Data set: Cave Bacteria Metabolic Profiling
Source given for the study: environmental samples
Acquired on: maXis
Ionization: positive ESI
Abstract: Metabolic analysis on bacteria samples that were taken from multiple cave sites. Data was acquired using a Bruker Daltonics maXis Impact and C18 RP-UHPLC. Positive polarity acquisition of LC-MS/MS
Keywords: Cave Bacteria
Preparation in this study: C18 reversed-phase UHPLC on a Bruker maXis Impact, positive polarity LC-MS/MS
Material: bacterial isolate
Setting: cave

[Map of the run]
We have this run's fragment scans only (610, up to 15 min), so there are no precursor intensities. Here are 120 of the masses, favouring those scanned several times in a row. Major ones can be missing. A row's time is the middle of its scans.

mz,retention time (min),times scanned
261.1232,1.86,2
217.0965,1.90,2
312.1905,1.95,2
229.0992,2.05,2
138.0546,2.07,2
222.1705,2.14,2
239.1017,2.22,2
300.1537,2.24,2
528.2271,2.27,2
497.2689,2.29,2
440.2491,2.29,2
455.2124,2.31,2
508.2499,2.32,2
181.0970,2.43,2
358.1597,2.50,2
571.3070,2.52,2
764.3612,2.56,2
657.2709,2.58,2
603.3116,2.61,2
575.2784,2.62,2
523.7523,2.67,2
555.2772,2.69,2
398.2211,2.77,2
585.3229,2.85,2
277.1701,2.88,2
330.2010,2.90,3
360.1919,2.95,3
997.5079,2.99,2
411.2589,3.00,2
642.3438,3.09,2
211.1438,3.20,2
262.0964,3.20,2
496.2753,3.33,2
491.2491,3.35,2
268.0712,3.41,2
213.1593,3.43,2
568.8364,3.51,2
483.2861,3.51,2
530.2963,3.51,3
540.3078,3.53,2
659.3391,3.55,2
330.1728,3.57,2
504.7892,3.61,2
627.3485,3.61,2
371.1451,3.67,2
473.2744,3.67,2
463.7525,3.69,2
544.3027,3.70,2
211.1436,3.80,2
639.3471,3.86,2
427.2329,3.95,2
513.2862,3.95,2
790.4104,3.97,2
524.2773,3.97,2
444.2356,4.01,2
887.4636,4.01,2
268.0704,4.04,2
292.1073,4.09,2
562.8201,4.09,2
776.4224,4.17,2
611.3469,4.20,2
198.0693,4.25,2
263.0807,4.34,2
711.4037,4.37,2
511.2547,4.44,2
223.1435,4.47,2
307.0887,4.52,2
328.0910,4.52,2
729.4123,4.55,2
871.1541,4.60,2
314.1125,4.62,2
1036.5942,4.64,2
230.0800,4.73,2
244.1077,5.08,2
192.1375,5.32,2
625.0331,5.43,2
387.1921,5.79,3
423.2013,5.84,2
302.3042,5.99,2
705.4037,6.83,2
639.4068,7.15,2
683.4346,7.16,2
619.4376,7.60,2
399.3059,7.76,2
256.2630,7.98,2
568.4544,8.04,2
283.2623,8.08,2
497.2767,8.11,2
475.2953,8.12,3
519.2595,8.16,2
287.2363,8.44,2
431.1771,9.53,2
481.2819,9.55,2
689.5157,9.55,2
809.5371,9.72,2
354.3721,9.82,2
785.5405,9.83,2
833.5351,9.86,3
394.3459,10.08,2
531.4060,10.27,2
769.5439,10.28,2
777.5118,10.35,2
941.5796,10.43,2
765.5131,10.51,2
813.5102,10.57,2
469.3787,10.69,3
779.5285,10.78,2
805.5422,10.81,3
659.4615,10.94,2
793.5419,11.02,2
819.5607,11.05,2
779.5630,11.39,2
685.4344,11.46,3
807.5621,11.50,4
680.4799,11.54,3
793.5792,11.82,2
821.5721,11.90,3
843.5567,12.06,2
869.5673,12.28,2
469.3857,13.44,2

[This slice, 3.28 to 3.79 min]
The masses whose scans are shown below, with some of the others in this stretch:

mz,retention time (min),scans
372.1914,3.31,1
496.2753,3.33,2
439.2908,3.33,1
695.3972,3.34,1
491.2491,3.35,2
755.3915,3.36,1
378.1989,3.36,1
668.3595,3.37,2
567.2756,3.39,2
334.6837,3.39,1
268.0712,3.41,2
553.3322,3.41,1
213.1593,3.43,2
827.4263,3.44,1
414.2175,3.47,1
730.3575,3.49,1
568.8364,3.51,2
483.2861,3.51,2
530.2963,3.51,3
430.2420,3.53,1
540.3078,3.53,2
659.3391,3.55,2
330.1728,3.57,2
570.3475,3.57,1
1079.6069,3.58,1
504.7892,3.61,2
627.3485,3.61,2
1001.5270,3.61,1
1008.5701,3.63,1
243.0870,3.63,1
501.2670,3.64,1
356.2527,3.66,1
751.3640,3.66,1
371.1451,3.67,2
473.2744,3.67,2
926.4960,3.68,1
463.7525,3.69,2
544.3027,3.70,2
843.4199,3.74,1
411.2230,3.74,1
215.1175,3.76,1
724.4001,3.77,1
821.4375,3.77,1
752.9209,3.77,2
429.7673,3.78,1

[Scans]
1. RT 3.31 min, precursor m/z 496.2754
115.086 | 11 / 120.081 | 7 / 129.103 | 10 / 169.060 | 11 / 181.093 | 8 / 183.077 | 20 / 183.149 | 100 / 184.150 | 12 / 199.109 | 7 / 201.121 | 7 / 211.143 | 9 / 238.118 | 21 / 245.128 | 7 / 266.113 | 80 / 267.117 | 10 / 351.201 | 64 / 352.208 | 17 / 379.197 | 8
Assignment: C23H38N5O7+; most likely C23H37N5O7 as [M+H]+. No structure assigned. Estimated probability 0.94. Class: Polypeptides.
Ranked candidates for C23H37N5O7 [M+H]+:
- CCC(C)C(NC(=O)C1CCCN1C(=O)CNC(=O)C1CCC(=O)N1)C(=O)NC(C(=O)O)C(C)C (in silico) 15%
- CC(C)CC(NC(=O)C1CCCN1C(=O)CNC(=O)C1CCC(=O)N1)C(=O)NC(C(=O)O)C(C)C (in silico) 4%
- other 81%
Assigned peaks:
- 115.086: C5H11N2O+
- 120.081: C8H10N+
- 129.103: C6H13N2O+
- 169.060: C7H9N2O3+
- 181.093: C4H13N4O4+
- 183.077: C8H11N2O3+
- 183.149: C10H19N2O+
- 199.109: C9H15N2O3+
- 211.143: C11H19N2O2+
- 238.118: C11H16N3O3+
- 245.128: C14H17N2O2+
- 351.201: C17H27N4O4+
- 352.208: C14H30N3O7+
- 379.197: C18H27N4O5+

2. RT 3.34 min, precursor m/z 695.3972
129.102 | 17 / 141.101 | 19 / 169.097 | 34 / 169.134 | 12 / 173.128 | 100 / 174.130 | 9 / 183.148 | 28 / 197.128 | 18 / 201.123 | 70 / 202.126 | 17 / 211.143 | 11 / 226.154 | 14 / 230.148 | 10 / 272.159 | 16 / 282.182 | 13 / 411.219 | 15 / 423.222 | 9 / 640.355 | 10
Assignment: Formula: undetermined. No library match.

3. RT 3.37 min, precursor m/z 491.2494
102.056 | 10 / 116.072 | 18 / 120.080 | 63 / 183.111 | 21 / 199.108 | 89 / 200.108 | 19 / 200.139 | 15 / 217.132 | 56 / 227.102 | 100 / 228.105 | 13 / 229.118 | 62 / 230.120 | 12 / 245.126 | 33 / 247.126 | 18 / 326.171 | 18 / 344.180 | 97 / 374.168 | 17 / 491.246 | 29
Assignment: C24H35N4O7+; most likely C24H34N4O7 as [M+H]+. No structure assigned. Estimated probability 0.96. Class: Polypeptides.
Ranked candidates for C24H34N4O7 [M+H]+:
- CC(C)C(NC(=O)C(CCC(=O)O)NC(=O)C1CCCN1C(=O)C(N)Cc1ccccc1)C(=O)O (in silico) 23%
- other 77%
Assigned peaks:
- 102.056: C4H8NO2+
- 116.072: C5H10NO2+
- 120.080: C8H10N+
- 183.111: C9H15N2O2+
- 199.108: C9H15N2O3+
- 200.108: C13H14NO+
- 200.139: C9H18N3O2+
- 227.102: C10H15N2O4+
- 229.118: C10H17N2O4+
- 247.126: C17H15N2+
- 326.171: C15H24N3O5+
- 374.168: C19H24N3O5+
- 491.246: C24H35N4O7+ precursor

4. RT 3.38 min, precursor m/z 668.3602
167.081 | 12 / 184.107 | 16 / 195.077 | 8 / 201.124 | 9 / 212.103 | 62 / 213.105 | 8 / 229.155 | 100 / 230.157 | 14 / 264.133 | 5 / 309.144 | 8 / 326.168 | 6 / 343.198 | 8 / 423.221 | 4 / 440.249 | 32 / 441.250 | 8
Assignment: C30H50N7O10+; most likely C30H49N7O10 as [M+H]+. No structure assigned. Estimated probability 1.00.
Assigned peaks:
- 167.081: C8H11N2O2+
- 184.107: C8H14N3O2+
- 195.077: C9H11N2O3+
- 201.124: C9H17N2O3+
- 212.103: C9H14N3O3+
- 229.155: C11H21N2O3+

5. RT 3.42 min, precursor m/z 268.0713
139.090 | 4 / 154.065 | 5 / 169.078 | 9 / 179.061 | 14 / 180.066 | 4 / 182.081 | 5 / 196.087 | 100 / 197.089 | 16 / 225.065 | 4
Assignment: Tentative composition C14H10N3O3+. Estimated probability 0.61.
Assigned peaks:
- 154.065: C11H8N+
- 169.078: C11H9N2+
- 179.061: C12H7N2+
- 196.087: C12H10N3+
- 225.065: C13H9N2O2+

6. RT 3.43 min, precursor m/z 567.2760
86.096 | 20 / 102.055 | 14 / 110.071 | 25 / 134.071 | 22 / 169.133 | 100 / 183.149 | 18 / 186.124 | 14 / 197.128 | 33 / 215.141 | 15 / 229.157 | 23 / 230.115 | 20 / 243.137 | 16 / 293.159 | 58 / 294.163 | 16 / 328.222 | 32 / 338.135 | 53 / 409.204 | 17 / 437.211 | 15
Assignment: Small ions: 102.055 C4H8NO2+, 86.096 C5H12N+. Commonly read as 86.096 (leucine or isoleucine immonium), though other structures fit. Formula: undetermined. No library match.

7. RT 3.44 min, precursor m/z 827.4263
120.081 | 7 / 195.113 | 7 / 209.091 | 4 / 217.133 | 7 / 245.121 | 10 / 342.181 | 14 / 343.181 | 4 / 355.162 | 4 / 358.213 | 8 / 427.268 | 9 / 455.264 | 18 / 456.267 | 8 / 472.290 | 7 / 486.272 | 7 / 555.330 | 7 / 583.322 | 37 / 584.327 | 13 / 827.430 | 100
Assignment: C40H59N8O11+; most likely C40H58N8O11 as [M+H]+. No structure assigned. Estimated probability 0.93. Class: Polypeptides.
Assigned peaks:
- 120.081: C8H10N+
- 195.113: C10H15N2O2+
- 217.133: C13H17N2O+
- 827.430: C40H59N8O11+ precursor

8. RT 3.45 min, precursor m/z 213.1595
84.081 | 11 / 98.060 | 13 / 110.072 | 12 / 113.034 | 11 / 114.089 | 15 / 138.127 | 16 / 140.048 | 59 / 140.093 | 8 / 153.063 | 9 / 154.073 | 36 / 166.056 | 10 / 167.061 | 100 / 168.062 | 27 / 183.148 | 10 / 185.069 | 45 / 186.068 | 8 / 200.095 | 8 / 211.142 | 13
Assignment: Mass differences fit C2H5NO2 to 138.127. Small ions: 84.081 C5H10N+. Formula: undetermined. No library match.

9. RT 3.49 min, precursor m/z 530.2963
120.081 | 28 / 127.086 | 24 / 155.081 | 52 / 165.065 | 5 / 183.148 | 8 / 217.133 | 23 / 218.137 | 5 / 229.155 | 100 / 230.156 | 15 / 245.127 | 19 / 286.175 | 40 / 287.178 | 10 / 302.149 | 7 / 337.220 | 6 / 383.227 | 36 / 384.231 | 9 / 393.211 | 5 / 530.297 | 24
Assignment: C27H40N5O6+; most likely C27H39N5O6 as [M+H]+. No structure assigned. Estimated probability 1.00.
Assigned peaks:
- 120.081: C8H10N+
- 127.086: C6H11N2O+
- 155.081: C7H11N2O2+
- 165.065: C8H9N2O2+
- 217.133: C13H17N2O+
- 229.155: C11H21N2O3+
- 530.297: C27H40N5O6+ precursor

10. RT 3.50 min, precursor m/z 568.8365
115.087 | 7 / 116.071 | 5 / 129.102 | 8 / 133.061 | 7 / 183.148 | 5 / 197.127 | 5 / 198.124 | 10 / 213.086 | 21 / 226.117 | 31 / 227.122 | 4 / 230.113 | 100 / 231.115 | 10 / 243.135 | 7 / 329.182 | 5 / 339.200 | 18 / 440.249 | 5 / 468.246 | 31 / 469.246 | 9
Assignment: Small ions: 116.071 C5H10NO2+, 115.087 C5H11N2O+. Formula: undetermined. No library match.

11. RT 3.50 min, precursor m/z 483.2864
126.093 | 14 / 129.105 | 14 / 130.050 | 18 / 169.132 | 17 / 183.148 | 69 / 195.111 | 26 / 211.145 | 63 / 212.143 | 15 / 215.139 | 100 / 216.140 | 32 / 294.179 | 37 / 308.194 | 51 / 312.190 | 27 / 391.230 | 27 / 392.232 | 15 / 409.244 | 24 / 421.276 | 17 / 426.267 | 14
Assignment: Formula: undetermined. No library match.

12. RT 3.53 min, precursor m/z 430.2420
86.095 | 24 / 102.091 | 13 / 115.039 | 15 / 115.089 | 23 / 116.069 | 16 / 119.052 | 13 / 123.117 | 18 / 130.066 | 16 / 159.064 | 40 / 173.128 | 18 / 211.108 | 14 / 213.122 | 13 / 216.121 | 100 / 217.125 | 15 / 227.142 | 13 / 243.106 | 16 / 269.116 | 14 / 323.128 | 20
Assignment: [M+H]+ of C21H35NO8, probably COC(=O)CCC(=O)OCCN1C(C)(C)CC(OC(=O)CCC(=O)OC)CC1(C)C. This scan alone may not settle the call. Estimated probability 0.73.
Ranked candidates for C21H35NO8 [M+H]+:
- COC(=O)CCC(=O)OCCN1C(C)(C)CC(OC(=O)CCC(=O)OC)CC1(C)C 73%
- other 27%
Assigned peaks:
- 86.095: C5H12N+
- 102.091: C5H12NO+
- 115.039: C5H7O3+
- 116.069: C5H10NO2+
- 123.117: C9H15+
- 130.066: C9H8N+
- 159.064: C7H11O4+
- 216.121: C10H18NO4+
- 227.142: C16H19O+
- 243.106: C8H19O8+

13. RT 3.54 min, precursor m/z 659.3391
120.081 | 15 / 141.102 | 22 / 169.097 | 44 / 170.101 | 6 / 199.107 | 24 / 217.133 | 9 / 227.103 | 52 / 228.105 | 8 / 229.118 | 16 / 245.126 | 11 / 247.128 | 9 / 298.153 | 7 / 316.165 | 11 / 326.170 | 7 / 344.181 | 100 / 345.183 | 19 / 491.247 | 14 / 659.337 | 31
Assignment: C32H47N6O9+; most likely C32H46N6O9 as [M+H]+. No structure assigned. Estimated probability 1.00.
Ranked candidates for C32H46N6O9 [M+H]+:
- CC(N)C(=O)N1CCCC1C(=O)NC(Cc1ccccc1)C(=O)N1CCCC1C(=O)NC(CCC(=O)O)C(=O)NC(C(=O)O)C(C)C (in silico) 23%
- other 77%
Assigned peaks:
- 120.081: C8H10N+
- 141.102: C7H13N2O+
- 169.097: C8H13N2O2+
- 199.107: C9H15N2O3+
- 217.133: C13H17N2O+
- 659.337: C32H47N6O9+ precursor

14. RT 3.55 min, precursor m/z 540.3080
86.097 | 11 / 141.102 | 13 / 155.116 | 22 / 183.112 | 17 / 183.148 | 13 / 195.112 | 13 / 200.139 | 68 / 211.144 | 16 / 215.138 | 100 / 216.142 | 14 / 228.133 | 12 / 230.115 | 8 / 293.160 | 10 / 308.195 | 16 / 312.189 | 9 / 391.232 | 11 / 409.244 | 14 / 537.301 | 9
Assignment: Small ions: 86.097 C5H12N+. Ranked ion formulas (unconfirmed): C30H42N3O6+, score 0.26; C27H46N3O6S+, score 0.15. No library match.

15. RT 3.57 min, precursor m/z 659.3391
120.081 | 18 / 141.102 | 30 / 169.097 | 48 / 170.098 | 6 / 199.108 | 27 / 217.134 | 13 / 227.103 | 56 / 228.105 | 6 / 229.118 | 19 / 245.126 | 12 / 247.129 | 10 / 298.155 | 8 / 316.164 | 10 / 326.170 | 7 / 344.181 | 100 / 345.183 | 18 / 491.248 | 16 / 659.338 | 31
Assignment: C32H47N6O9+; most likely C32H46N6O9 as [M+H]+. No structure assigned. Estimated probability 1.00. Class: Carboxylic acids and derivatives.
Ranked candidates for C32H46N6O9 [M+H]+:
- CC(N)C(=O)N1CCCC1C(=O)NC(Cc1ccccc1)C(=O)N1CCCC1C(=O)NC(CCC(=O)O)C(=O)NC(C(=O)O)C(C)C (in silico) 23%
- other 77%
Assigned peaks:
- 120.081: C8H10N+
- 141.102: C7H13N2O+
- 169.097: C8H13N2O2+
- 199.108: C9H15N2O3+
- 217.134: C13H17N2O+
- 659.338: C32H47N6O9+ precursor

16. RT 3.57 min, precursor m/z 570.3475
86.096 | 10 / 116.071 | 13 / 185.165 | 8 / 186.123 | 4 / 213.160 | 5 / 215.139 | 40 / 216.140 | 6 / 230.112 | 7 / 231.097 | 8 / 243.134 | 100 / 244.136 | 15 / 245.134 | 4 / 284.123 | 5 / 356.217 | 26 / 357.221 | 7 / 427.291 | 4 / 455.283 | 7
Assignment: C27H48N5O8+; most likely C27H47N5O8 as [M+H]+. No structure assigned. Estimated probability 0.97.
Assigned peaks:
- 86.096: C5H12N+
- 116.071: C5H10NO2+
- 185.165: C10H21N2O+
- 186.123: C8H16N3O2+
- 213.160: C11H21N2O2+
- 215.139: C10H19N2O3+
- 231.097: C9H15N2O5+
- 243.134: C11H19N2O4+
- 245.134: C19H17+
- 455.283: C22H39N4O6+

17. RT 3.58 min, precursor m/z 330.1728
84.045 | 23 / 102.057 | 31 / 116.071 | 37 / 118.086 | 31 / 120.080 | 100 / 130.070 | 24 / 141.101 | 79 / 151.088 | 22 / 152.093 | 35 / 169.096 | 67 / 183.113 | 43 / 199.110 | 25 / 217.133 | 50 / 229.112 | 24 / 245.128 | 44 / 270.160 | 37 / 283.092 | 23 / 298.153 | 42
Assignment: Small ions: 118.086 C5H12NO2+, 116.071 C5H10NO2+, 102.057 C4H8NO2+, 84.045 C4H6NO+. Commonly read as 84.045 (glutamate or glutamine fragment), though other structures fit. Formula: undetermined. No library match.

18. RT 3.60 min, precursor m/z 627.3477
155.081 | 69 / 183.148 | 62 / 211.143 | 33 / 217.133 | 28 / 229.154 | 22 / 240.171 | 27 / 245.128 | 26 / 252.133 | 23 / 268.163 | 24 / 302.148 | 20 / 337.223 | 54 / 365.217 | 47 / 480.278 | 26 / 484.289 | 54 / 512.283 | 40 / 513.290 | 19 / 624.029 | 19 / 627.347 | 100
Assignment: C32H47N6O7+; most likely C32H46N6O7 as [M+H]+. No structure assigned. Estimated probability 0.84.
Ranked candidates for C32H46N6O7 [M+H]+:
- CCC(C)C(NC(=O)C1CCCN1C(=O)CNC(=O)C1CCCN1C(=O)C(N)Cc1ccccc1)C(=O)N1CCCC1C(=O)O (in silico) 7%
- CC(C)CC(NC(=O)C1CCCN1C(=O)CNC(=O)C1CCCN1C(=O)C(N)Cc1ccccc1)C(=O)N1CCCC1C(=O)O (in silico) 5%
- other 88%
Assigned peaks:
- 155.081: C7H11N2O2+
- 217.133: C13H17N2O+
- 229.154: C11H21N2O3+
- 240.171: C12H22N3O2+
- 245.128: C14H17N2O2+
- 484.289: C26H38N5O4+
- 512.283: C27H38N5O5+
- 627.347: C32H47N6O7+ precursor

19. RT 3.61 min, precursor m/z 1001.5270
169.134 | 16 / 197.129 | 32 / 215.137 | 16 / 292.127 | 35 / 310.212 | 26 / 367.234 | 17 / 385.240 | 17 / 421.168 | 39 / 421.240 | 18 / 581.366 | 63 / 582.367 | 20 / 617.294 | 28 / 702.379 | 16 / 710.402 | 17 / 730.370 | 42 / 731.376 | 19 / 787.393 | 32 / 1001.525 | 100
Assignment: [M+H]+ of C47H72N10O14; a weak lead is CC(C)CC(NC(=O)C(NC(=O)C1CCCN1C(=O)C(CCC(=O)O)NC(=O)C(CCC(N)=O)NC(=O)C(N)Cc1ccc(O)cc1)C(C)C)C(=O)NCC(=O)N1CCCC1C(=O)NC(C(=O)O)C(C)C or something close to it. Estimated probability 0.51.
Ranked candidates for C47H72N10O14 [M+H]+:
- CC(C)CC(NC(=O)C(NC(=O)C1CCCN1C(=O)C(CCC(=O)O)NC(=O)C(CCC(N)=O)NC(=O)C(N)Cc1ccc(O)cc1)C(C)C)C(=O)NCC(=O)N1CCCC1C(=O)NC(C(=O)O)C(C)C 43%
- other 57%
Assigned peaks:
- 169.134: C9H17N2O+
- 197.129: C10H17N2O2+
- 1001.525: C47H73N10O14+ precursor

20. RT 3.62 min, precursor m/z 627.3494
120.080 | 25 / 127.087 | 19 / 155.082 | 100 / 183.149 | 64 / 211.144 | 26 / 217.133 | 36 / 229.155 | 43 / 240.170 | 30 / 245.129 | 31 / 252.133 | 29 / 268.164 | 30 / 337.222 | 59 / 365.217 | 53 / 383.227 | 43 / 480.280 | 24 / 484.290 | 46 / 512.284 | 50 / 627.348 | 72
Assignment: C32H47N6O7+; most likely C32H46N6O7 as [M+H]+. No structure assigned. Estimated probability 0.84.
Ranked candidates for C32H46N6O7 [M+H]+:
- CCC(C)C(NC(=O)C1CCCN1C(=O)CNC(=O)C1CCCN1C(=O)C(N)Cc1ccccc1)C(=O)N1CCCC1C(=O)O (in silico) 7%
- CC(C)CC(NC(=O)C1CCCN1C(=O)CNC(=O)C1CCCN1C(=O)C(N)Cc1ccccc1)C(=O)N1CCCC1C(=O)O (in silico) 5%
- other 88%
Assigned peaks:
- 120.080: C8H10N+
- 127.087: C6H11N2O+
- 155.082: C7H11N2O2+
- 183.149: C10H19N2O+
- 211.144: C11H19N2O2+
- 217.133: C13H17N2O+
- 229.155: C11H21N2O3+
- 240.170: C12H22N3O2+
- 245.129: C14H17N2O2+
- 484.290: C26H38N5O4+
- 512.284: C27H38N5O5+
- 627.348: C32H47N6O7+ precursor

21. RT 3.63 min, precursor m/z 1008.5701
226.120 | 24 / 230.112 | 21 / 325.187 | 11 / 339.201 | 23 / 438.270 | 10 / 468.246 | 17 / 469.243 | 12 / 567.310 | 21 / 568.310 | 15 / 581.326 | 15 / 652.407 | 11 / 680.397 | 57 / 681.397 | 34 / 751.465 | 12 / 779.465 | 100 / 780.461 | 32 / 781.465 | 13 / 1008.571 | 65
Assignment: [M+H]+ of C46H77N11O14; a weak lead is CCC(C)C(NC(=O)C(CCC(=O)O)NC(=O)C(CC(C)C)NC(=O)C(CCC(N)=O)NC(=O)C1CCCN1C(=O)C(N)C(C)C)C(=O)NC(C(=O)N1CCCC1C(=O)NC(CC(N)=O)C(=O)O)C(C)C or something close to it. Estimated probability 0.62.
Assigned peaks:
- 226.120: C10H16N3O3+
- 1008.571: C46H78N11O14+ precursor

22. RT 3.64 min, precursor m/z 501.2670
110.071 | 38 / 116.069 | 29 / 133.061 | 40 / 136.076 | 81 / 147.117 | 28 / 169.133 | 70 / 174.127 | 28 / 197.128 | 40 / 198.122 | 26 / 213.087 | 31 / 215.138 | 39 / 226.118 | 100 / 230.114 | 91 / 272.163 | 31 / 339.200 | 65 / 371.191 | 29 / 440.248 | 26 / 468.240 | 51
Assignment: Small ions: 116.069 C5H10NO2+. Formula: undetermined. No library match.

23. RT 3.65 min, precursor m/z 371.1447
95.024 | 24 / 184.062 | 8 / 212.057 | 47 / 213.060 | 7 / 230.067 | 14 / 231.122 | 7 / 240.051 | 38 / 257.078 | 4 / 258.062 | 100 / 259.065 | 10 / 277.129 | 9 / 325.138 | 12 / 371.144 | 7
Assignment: Mass differences fit CH2O2 to 325.138. Ranked ion formulas (unconfirmed): C16H23N2O8+, score 0.65. Top candidate: [M+H]+ of C16H22N2O8. Assuming C16H23N2O8+: fragments: 325.138 C15H21N2O6+, 277.129 C12H21O7+, 258.062 C10H12NO7+, 240.051 C10H10NO6+, 231.122 C11H19O5+, 230.067 C9H12NO6+, 212.057 C9H10NO5+, 95.024 C4H3N2O+. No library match.

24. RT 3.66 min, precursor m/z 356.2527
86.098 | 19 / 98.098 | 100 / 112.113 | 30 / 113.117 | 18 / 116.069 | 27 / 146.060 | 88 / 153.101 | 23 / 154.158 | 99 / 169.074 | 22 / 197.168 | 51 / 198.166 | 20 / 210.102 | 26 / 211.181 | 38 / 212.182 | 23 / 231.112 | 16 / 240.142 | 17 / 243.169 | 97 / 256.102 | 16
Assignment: Tentative composition C18H34N3O4+. This scan alone may not settle the call. Estimated probability 0.79.
Assigned peaks:
- 86.098: C5H12N+
- 98.098: C6H12N+
- 112.113: C7H14N+
- 146.060: C9H8NO+
- 153.101: C8H13N2O+
- 154.158: C10H20N+
- 211.181: C12H23N2O+
- 243.169: C12H23N2O3+

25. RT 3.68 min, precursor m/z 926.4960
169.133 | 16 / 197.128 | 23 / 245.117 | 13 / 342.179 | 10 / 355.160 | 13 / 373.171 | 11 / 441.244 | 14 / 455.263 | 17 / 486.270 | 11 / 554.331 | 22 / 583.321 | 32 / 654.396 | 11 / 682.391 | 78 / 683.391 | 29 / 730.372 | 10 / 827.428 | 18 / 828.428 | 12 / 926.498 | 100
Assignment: [M+H]+ of C45H67N9O12; a weak lead is CCC(C)C(NC(=O)C(Cc1ccccc1)NC(=O)C1CCCN1C(=O)C1CCCN1C(=O)C(N)C(C)C)C(=O)NC(CCC(N)=O)C(=O)N1CCCC1C(=O)NC(CCC(=O)O)C(=O)O or something close to it. Estimated probability 0.50.
Assigned peaks:
- 169.133: C9H17N2O+
- 197.128: C10H17N2O2+
- 926.498: C45H68N9O12+ precursor

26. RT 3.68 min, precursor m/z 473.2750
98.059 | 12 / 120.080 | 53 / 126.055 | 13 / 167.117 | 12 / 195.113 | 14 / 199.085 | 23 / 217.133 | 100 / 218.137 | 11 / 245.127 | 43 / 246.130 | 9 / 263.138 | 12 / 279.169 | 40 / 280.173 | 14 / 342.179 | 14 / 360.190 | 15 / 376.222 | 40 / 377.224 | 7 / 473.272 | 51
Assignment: C25H37N4O5+; most likely C25H36N4O5 as [M+H]+. No structure assigned. Estimated probability 0.97.
Ranked candidates for C25H36N4O5 [M+H]+:
- CCC(C)C(NC(=O)C(Cc1ccccc1)NC(=O)C1CCCN1C(=O)C1CCCN1)C(=O)O (in silico) 6%
- CC(C)CC(NC(=O)C(Cc1ccccc1)NC(=O)C1CCCN1C(=O)C1CCCN1)C(=O)O (in silico) 5%
- other 89%
Assigned peaks:
- 98.059: C5H8NO+
- 120.080: C8H10N+
- 126.055: C6H8NO2+
- 167.117: C9H15N2O+
- 195.113: C10H15N2O2+
- 217.133: C13H17N2O+
- 342.179: C19H24N3O3+
- 360.190: C19H26N3O4+
- 376.222: C20H30N3O4+
- 473.272: C25H37N4O5+ precursor

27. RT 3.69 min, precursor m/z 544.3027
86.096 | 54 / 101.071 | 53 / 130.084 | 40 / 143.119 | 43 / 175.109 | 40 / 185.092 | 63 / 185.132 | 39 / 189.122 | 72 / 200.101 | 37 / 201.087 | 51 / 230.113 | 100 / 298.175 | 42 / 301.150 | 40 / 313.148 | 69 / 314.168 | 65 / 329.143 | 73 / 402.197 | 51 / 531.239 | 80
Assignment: Small ions: 101.071 C4H9N2O+, 86.096 C5H12N+. Commonly read as 86.096 (leucine or isoleucine immonium), though other structures fit. Formula: undetermined. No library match.

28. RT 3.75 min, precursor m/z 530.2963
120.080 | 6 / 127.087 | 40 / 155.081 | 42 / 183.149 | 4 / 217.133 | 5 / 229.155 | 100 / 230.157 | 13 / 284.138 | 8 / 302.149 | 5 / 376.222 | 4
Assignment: C27H40N5O6+; most likely C27H39N5O6 as [M+H]+. No structure assigned. Estimated probability 0.99.
Ranked candidates for C27H39N5O6 [M+H]+:
- CCC(C)C(NC(=O)C1CCCN1C(=O)C(Cc1ccccc1)NC(=O)C1CCCN1C(=O)CN)C(=O)O 49%
- CC(C)CC(NC(=O)C1CCCN1C(=O)C(Cc1ccccc1)NC(=O)C1CCCN1C(=O)CN)C(=O)O 21%
- other 30%
Assigned peaks:
- 120.080: C8H10N+
- 127.087: C6H11N2O+
- 155.081: C7H11N2O2+
- 183.149: C10H19N2O+
- 217.133: C13H17N2O+
- 229.155: C11H21N2O3+

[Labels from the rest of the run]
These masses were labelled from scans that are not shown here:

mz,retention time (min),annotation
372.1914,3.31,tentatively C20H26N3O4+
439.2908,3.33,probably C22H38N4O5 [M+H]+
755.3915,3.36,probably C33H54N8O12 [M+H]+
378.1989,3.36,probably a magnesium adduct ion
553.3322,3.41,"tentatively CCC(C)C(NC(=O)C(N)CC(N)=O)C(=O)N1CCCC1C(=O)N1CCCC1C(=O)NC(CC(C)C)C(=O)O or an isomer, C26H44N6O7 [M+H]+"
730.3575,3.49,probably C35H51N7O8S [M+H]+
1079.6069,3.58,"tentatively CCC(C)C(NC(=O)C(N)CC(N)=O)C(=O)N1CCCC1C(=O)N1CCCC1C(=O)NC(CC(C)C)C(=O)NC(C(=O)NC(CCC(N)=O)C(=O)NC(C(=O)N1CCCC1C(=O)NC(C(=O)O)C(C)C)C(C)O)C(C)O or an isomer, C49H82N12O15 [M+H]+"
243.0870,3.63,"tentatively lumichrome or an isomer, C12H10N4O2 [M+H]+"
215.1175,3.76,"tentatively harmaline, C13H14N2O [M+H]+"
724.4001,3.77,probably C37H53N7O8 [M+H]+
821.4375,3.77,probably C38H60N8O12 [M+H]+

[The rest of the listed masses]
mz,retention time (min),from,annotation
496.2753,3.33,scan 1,probably C23H37N5O7 [M+H]+
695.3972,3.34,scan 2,unknown
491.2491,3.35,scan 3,probably C24H34N4O7 [M+H]+
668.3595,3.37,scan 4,probably C30H49N7O10 [M+H]+
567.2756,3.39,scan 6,unknown
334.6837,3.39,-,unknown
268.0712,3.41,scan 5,tentatively C14H10N3O3+
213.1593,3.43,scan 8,unknown
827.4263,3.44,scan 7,probably C40H58N8O11 [M+H]+
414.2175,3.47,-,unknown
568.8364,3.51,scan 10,unknown
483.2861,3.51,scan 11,unknown
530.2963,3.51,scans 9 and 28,probably C27H39N5O6 [M+H]+
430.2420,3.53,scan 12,"likely COC(=O)CCC(=O)OCCN1C(C)(C)CC(OC(=O)CCC(=O)OC)CC1(C)C, C21H35NO8 [M+H]+, usually a lab contaminant"
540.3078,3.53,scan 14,unknown
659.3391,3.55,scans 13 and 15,probably C32H46N6O9 [M+H]+
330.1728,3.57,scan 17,unknown
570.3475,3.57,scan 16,probably C27H47N5O8 [M+H]+
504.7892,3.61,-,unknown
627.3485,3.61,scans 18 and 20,probably C32H46N6O7 [M+H]+
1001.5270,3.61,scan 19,"tentatively CC(C)CC(NC(=O)C(NC(=O)C1CCCN1C(=O)C(CCC(=O)O)NC(=O)C(CCC(N)=O)NC(=O)C(N)Cc1ccc(O)cc1)C(C)C)C(=O)NCC(=O)N1CCCC1C(=O)NC(C(=O)O)C(C)C or an isomer, C47H72N10O14 [M+H]+"
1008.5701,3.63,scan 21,"tentatively CCC(C)C(NC(=O)C(CCC(=O)O)NC(=O)C(CC(C)C)NC(=O)C(CCC(N)=O)NC(=O)C1CCCN1C(=O)C(N)C(C)C)C(=O)NC(C(=O)N1CCCC1C(=O)NC(CC(N)=O)C(=O)O)C(C)C or an isomer, C46H77N11O14 [M+H]+"
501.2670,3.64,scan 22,unknown
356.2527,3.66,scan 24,tentatively C18H34N3O4+
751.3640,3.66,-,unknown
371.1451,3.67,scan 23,unknown
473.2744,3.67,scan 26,probably C25H36N4O5 [M+H]+
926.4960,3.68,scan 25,"tentatively CCC(C)C(NC(=O)C(Cc1ccccc1)NC(=O)C1CCCN1C(=O)C1CCCN1C(=O)C(N)C(C)C)C(=O)NC(CCC(N)=O)C(=O)N1CCCC1C(=O)NC(CCC(=O)O)C(=O)O or an isomer, C45H67N9O12 [M+H]+"
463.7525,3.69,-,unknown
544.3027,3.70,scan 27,unknown
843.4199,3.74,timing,probably [M+Na]+ of the molecule that gives 821.4375 (C38H60N8O12)
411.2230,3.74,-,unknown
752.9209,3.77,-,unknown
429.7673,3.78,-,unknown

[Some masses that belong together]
- At 3.77 min, 2 masses probably come from one molecule, C38H60N8O12: 821.4375 [M+H]+ and 843.4199 [M+Na]+.